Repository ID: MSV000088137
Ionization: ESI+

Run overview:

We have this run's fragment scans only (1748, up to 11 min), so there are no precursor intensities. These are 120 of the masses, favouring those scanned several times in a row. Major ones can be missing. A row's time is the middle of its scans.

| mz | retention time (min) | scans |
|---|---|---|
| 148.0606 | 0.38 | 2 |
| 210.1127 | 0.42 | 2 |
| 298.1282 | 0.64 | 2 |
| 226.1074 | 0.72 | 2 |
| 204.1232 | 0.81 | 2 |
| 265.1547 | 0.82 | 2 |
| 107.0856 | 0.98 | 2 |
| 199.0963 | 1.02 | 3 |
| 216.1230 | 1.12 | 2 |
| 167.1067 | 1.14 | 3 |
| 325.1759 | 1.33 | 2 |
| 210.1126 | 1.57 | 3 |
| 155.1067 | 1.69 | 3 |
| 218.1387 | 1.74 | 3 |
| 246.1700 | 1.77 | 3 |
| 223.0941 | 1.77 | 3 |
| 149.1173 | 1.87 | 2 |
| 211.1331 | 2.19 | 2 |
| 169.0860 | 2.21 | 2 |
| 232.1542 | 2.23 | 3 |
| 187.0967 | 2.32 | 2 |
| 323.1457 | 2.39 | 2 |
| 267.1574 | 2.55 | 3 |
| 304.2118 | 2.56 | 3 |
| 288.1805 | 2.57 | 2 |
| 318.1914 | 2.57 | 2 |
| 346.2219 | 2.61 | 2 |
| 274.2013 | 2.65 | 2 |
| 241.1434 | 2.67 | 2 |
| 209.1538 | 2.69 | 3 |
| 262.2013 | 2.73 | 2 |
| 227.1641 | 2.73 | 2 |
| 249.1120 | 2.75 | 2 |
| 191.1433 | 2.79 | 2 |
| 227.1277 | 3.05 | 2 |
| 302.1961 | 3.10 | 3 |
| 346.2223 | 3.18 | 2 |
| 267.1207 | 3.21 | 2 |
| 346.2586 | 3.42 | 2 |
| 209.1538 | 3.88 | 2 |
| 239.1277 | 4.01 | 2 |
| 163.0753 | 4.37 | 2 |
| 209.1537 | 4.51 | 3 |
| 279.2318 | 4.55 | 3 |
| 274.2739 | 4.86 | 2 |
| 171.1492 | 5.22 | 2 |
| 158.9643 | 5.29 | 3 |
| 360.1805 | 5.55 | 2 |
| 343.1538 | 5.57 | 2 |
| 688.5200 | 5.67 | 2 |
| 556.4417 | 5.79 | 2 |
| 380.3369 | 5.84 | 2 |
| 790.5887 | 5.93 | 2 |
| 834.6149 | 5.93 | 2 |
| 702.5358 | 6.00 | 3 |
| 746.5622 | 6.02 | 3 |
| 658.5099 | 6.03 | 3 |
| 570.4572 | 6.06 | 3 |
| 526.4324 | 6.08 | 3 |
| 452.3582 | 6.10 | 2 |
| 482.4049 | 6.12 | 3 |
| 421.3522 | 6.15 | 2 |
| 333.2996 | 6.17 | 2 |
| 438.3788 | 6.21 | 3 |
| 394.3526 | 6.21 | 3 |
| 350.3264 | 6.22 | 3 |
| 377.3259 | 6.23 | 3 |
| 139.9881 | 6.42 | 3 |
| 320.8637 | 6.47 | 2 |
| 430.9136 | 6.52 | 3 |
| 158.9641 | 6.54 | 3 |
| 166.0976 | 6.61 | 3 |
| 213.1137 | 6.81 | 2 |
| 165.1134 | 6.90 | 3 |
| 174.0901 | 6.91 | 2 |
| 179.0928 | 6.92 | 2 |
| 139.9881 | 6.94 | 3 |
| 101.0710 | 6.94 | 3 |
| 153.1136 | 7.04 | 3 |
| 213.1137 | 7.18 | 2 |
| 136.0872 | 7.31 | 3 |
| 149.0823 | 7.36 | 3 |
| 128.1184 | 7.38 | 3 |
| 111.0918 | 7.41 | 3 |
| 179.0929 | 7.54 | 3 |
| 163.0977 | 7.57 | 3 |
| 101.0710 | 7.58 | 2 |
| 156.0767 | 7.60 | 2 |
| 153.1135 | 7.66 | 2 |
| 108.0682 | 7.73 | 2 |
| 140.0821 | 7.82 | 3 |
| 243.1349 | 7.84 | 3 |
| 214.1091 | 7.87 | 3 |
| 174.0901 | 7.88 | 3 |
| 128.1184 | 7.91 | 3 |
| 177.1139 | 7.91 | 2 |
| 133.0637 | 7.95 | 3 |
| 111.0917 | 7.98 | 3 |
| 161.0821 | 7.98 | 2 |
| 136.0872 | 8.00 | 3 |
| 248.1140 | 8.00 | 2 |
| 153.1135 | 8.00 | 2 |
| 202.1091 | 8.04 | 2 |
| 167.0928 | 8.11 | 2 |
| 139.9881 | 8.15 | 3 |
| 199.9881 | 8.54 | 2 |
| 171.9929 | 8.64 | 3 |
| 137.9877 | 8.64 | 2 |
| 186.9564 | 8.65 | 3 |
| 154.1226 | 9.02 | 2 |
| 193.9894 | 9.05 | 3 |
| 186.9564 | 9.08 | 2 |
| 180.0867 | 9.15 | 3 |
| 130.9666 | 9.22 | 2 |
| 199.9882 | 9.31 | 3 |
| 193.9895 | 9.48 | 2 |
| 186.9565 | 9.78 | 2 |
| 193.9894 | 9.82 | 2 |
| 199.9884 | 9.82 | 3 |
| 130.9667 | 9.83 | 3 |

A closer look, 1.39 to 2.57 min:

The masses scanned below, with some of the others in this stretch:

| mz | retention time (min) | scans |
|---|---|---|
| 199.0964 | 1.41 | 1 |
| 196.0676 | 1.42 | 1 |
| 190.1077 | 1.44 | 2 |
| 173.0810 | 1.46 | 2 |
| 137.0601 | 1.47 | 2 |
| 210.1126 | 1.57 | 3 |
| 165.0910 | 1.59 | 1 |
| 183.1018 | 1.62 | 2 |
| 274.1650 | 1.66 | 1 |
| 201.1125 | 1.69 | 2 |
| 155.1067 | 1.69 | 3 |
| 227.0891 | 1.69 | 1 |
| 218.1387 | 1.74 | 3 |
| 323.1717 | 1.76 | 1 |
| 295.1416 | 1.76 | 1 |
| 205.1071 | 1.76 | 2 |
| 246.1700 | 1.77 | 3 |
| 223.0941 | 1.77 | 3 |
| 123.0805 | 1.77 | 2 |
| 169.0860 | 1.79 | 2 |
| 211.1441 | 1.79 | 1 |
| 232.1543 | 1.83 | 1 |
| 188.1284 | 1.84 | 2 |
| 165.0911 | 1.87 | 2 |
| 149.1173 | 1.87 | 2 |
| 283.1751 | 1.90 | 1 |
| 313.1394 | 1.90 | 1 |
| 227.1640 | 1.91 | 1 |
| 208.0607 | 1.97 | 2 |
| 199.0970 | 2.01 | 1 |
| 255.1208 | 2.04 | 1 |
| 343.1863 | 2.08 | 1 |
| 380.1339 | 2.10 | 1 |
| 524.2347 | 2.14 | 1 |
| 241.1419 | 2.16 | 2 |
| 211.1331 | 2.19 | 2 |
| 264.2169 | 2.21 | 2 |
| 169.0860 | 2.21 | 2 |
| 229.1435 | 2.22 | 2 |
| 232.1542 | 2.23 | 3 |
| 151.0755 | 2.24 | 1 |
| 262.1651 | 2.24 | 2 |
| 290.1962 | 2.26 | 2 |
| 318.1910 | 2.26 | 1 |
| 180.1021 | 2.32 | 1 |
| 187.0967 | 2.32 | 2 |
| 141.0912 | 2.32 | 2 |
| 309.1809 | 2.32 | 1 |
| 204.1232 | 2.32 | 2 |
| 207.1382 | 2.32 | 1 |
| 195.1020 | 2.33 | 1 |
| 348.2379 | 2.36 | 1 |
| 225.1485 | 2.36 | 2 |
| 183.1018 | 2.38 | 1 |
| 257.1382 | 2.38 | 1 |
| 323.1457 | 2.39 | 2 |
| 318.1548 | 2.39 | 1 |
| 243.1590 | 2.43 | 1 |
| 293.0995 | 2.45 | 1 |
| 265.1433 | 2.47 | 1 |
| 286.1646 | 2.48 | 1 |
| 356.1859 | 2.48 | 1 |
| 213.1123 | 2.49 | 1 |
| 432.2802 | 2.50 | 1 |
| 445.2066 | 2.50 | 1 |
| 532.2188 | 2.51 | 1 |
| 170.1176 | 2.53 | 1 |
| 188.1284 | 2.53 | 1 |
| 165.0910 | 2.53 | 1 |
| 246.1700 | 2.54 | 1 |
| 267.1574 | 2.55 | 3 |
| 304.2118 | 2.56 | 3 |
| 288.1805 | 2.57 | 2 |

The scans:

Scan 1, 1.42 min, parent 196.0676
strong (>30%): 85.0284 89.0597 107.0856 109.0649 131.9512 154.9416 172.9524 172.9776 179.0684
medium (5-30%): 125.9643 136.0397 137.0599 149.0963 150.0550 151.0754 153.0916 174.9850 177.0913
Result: Small ions: 89.0597 C4H9O2+, 85.0284 C4H5O2+. Possible markers: 89.0597 (polyethylene glycol unit).

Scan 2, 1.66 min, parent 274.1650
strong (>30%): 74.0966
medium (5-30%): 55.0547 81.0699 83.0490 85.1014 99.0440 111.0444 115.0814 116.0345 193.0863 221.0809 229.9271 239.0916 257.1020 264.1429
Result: The ion is C13H24NO5+. This scan alone may not settle the call.

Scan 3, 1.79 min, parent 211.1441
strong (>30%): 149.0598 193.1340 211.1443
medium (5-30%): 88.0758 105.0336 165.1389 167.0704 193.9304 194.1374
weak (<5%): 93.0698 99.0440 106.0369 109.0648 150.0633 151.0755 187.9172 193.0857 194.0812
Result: The ion is C11H19N2O2+.

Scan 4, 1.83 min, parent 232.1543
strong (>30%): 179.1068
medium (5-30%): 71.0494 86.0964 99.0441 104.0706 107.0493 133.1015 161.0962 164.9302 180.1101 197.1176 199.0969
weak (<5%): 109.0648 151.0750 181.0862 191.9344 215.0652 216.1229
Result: The ion is C11H22NO4+.

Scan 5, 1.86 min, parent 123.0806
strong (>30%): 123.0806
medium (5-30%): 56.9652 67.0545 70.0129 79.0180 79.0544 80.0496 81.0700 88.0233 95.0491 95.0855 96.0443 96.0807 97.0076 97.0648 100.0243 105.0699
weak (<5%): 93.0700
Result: The ion is C8H11O+.

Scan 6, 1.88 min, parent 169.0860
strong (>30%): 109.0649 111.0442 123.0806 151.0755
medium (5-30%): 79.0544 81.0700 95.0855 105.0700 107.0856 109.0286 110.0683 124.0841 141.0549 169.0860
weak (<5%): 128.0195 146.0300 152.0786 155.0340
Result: The ion is C9H13O3+.

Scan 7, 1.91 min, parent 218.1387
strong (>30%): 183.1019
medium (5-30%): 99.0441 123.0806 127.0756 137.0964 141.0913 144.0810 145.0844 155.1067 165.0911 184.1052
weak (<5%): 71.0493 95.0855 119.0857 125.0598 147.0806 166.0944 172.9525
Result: Ion C10H20NO4+, likely [M+NH4]+ of C10H16O4; structure open.
Ranked candidates for C10H16O4 [M+NH4]+: 6,9-dioxo-decanoic acid, CC(=O)CCC(=O)CCCCC(=O)O (18%) | other (82%)

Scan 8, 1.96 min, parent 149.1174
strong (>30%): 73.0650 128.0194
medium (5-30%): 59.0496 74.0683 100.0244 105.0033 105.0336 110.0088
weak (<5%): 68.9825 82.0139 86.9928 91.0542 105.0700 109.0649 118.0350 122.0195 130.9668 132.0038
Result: Ion C7H17O3+, likely [M+H]+ of C7H16O3; structure open.

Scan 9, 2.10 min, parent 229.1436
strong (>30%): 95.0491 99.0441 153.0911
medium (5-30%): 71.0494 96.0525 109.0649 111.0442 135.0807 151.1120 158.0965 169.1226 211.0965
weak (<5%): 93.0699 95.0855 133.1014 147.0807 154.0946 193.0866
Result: Ion C12H21O4+, likely [M+H]+ of C12H20O4; structure open.

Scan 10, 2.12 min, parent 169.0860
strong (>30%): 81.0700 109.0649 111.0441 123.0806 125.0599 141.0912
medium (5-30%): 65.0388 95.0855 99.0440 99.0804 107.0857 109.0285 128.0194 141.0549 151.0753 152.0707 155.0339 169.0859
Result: Ion C9H13O3+, likely [M+H]+ of C9H12O3; structure open.
Ranked candidates for C9H12O3 [M+H]+: 3-methyl-2-(3-oxobutyl)-2H-furan-5-one, CC(=O)CCC1OC(=O)C=C1C (13%) | 3,5-dimethyl-5-(2-oxopropyl)furan-2-one, CC(=O)CC1(C)C=C(C)C(=O)O1 (5%) | CC(=O)CCC1=C(C)COC1=O (in silico) (4%) | other (78%)

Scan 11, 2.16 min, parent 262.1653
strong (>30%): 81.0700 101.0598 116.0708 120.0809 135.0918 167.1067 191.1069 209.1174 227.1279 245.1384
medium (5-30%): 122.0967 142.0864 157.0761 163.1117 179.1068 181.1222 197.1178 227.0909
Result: The ion is C12H24NO5+.

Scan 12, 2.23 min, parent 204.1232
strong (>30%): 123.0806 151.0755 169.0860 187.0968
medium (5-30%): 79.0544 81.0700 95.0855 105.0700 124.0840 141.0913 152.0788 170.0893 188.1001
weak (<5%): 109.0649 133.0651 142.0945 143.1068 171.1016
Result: The ion is C9H18NO4+.

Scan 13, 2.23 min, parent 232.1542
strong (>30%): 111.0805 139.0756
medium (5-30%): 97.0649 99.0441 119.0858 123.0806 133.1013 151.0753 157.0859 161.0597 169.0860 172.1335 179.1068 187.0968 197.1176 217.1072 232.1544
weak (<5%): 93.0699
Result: Ion C11H22NO4+, likely [M+NH4]+ of C11H18O4; structure open.

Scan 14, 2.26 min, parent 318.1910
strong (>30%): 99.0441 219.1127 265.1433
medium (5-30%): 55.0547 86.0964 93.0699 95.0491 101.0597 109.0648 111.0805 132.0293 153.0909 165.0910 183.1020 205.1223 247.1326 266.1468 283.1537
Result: The ion is C15H28NO6+.

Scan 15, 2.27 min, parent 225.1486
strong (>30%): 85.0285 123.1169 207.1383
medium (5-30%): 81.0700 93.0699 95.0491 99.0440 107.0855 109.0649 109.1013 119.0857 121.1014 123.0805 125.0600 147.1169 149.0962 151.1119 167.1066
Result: Ion C13H21O3+, likely [M+H]+ of C13H20O3; structure open.

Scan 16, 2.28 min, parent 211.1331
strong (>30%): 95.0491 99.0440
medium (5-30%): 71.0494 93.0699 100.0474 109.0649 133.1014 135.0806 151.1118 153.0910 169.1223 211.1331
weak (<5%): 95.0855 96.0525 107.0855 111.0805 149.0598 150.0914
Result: Comes out with scan 9, and the two masses fit one molecule, C12H20O4, as [M+H]+ there and [M+H-H2O]+ here. So this ion is probably C12H19O3+.

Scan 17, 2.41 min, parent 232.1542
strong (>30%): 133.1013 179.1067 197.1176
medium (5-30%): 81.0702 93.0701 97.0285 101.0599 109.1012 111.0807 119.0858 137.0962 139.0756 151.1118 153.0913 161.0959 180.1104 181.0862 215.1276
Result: The ion is C11H22NO4+.

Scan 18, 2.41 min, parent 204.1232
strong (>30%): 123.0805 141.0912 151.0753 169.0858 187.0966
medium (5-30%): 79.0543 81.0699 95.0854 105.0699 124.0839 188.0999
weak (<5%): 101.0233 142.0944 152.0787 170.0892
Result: The ion is C9H18NO4+.

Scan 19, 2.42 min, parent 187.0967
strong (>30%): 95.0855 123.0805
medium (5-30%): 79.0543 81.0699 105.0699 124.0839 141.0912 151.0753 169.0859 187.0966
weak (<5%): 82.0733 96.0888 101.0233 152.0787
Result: The ion is C9H15O4+.

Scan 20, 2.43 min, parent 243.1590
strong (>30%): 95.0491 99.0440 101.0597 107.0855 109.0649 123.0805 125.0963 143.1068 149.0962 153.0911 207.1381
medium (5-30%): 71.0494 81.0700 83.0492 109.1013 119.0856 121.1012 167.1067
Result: The ion is C13H23O4+.

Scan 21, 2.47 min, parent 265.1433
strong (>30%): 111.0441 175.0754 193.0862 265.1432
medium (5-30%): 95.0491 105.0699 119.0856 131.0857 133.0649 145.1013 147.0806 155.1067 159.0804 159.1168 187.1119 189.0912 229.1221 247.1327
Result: The ion is C15H21O4+.

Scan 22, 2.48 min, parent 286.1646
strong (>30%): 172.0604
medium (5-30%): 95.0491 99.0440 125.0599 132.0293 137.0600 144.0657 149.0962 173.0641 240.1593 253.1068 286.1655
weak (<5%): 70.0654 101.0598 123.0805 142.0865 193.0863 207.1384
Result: The ion is C14H24NO5+.

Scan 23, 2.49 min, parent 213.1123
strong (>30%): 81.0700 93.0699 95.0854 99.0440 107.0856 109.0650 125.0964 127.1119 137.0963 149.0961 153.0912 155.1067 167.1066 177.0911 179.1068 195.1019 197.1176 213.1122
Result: The ion is C11H17O4+.

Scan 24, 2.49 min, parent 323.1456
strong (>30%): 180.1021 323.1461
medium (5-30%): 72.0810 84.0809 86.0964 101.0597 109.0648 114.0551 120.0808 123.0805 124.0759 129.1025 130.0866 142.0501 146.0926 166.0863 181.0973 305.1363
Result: Precursor loses H2O to 305.1363. Best ion formula, uncertain: C13H19N6O4+. This scan alone may not settle the call.
Ranked candidates for C13H18N6O4 [M+H]+: CCN(CC)CCNc1n[n+]([O-])c2cc([N+](=O)[O-])ccc2[n+]1[O-] (27%) | other (73%)

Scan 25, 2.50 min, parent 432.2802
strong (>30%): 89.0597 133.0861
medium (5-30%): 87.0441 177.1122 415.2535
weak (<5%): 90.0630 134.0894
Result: Likely Nonaethylene glycol, OCCOCCOCCOCCOCCOCCOCCOCCOCCO (C18H38O10, [M+NH4]+).
Ranked candidates for C18H38O10 [M+NH4]+: Nonaethylene glycol, OCCOCCOCCOCCOCCOCCOCCOCCOCCO (88%) | other (12%)

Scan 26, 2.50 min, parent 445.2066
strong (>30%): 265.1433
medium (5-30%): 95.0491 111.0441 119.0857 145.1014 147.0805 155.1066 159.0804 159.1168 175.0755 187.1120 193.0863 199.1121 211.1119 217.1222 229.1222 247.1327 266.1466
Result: C21H32O10, [M+H]+, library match (level 2). SMILES CC(C=CC1(O)C2(C)COC1(C)CC(OC1OC(CO)C(O)C(O)C1O)C2)=CC(=O)O A positional isomer or stereoisomer could give the same spectrum.

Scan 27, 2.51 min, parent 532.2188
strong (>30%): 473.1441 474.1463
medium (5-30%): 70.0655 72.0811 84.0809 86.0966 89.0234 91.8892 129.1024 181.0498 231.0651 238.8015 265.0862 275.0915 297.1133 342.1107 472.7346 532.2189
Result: Best ion formula, uncertain: C27H34NO10+. This scan alone may not settle the call.

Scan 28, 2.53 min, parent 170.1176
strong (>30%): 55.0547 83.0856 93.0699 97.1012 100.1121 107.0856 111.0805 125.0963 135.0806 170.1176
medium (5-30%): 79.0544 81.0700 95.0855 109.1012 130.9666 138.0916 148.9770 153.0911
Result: The ion is C9H16NO2+.

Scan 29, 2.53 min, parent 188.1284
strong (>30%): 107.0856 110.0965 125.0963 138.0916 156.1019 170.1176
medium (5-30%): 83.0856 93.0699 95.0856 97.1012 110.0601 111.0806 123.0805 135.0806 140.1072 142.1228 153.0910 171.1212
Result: Ion C9H18NO3+, likely [M+H]+ of C9H17NO3; structure open.

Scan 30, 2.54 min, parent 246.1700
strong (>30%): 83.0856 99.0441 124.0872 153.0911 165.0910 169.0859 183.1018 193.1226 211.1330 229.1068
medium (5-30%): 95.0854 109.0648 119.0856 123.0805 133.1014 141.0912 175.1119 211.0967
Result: Ion C12H24NO4+, likely [M+NH4]+ of C12H20O4; structure open.

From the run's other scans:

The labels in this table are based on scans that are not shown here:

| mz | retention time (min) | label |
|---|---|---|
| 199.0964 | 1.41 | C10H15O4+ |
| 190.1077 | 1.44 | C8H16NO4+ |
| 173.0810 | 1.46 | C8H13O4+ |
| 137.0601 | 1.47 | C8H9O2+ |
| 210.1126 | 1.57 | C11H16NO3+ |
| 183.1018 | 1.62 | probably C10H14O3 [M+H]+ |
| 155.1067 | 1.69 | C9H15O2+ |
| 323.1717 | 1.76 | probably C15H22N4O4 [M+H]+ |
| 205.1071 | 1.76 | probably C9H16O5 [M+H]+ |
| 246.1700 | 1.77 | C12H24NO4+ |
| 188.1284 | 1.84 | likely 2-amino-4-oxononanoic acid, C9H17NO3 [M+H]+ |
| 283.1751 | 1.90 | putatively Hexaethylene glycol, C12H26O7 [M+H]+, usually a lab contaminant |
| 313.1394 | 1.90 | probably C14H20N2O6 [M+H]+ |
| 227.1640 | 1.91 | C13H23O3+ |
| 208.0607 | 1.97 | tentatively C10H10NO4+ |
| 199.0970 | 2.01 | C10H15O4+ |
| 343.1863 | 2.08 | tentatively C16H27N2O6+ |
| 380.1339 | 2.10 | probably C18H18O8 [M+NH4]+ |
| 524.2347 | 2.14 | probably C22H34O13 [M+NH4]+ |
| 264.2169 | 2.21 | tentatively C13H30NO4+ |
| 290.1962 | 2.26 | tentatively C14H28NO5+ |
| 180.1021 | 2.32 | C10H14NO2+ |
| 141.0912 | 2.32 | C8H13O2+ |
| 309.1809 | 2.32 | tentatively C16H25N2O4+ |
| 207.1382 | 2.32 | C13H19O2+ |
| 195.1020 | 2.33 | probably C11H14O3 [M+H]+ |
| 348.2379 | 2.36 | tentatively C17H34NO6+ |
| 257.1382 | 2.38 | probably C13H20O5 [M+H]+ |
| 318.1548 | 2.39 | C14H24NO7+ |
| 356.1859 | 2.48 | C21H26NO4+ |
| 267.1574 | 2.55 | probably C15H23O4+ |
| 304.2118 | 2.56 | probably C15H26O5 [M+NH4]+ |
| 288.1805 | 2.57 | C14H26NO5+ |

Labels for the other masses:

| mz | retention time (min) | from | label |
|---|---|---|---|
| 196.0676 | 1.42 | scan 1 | unknown |
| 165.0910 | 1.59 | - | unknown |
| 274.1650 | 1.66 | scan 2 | probably C13H24NO5+ |
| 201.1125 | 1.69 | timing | probably [M+H]+ of the molecule that gives 218.1387 (C10H16O4) |
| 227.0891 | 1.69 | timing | probably [M+Na]+ of the molecule that gives 205.1071 (C9H16O5) |
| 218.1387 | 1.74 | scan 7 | probably C10H16O4 [M+NH4]+ |
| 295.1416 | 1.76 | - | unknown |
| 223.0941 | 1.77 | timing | probably [M+Na]+ of the molecule that gives 218.1387 (C10H16O4) |
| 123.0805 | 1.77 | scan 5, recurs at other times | C8H11O+ (perhaps background, or a peak's tail) |
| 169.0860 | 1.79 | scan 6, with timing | probably [M+H-2H2O]+ of the molecule that gives 205.1071 (C9H16O5) |
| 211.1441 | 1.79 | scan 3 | C11H19N2O2+ |
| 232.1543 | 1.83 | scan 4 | C11H22NO4+ |
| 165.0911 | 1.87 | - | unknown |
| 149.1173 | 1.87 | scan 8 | probably C7H16O3 [M+H]+ |
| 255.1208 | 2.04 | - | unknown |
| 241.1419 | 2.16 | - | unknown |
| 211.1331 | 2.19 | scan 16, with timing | probably [M+H-H2O]+ of the molecule that gives 229.1435 (C12H20O4) |
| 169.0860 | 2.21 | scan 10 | probably C9H12O3 [M+H]+ |
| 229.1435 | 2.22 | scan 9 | probably C12H20O4 [M+H]+ |
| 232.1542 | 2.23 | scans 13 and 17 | probably C11H18O4 [M+NH4]+ |
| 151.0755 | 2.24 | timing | probably [M+H-H2O]+ of the molecule that gives 169.0860 (C9H12O3) |
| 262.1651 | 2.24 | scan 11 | C12H24NO5+ |
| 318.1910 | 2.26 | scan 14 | C15H28NO6+ |
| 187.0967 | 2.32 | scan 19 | C9H15O4+ |
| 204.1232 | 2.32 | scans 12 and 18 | C9H18NO4+ |
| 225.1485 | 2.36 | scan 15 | probably C13H20O3 [M+H]+ |
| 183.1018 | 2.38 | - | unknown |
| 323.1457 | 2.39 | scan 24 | tentatively C13H19N6O4+ |
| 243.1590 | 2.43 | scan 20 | C13H23O4+ |
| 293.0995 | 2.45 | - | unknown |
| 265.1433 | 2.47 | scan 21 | C15H21O4+ |
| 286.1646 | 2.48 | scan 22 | C14H24NO5+ |
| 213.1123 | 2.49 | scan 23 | C11H17O4+ |
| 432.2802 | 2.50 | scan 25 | likely Nonaethylene glycol, C18H38O10 [M+NH4]+, usually a lab contaminant |
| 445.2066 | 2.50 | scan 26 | putatively CC(C=CC1(O)C2(C)COC1(C)CC(OC1OC(CO)C(O)C(O)C1O)C2)=CC(=O)O or an isomer, C21H32O10 [M+H]+ |
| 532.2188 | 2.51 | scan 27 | tentatively C27H34NO10+ |
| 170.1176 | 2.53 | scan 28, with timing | probably [M+H-H2O]+ of the molecule that gives 188.1284 (C9H17NO3) |
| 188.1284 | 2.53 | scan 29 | probably C9H17NO3 [M+H]+ |
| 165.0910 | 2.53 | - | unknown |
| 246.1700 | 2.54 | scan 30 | probably C12H20O4 [M+NH4]+ |

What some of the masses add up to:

- At 1.74 min, 3 masses probably come from one molecule, C10H16O4: 218.1387 [M+NH4]+, 201.1125 [M+H]+ and 223.0941 [M+Na]+.
- At 1.76 min, 3 masses probably come from one molecule, C9H16O5: 205.1071 [M+H]+, 227.0891 [M+Na]+ and 169.0860 [M+H-2H2O]+.
- At 2.21 min, 2 masses probably come from one molecule, C9H12O3: 169.0860 [M+H]+ and 151.0755 [M+H-H2O]+.
- At 2.22 min, 2 masses probably come from one molecule, C12H20O4: 229.1435 [M+H]+ and 211.1331 [M+H-H2O]+.
- At 2.53 min, 2 masses probably come from one molecule, C9H17NO3: 188.1284 [M+H]+ and 170.1176 [M+H-H2O]+.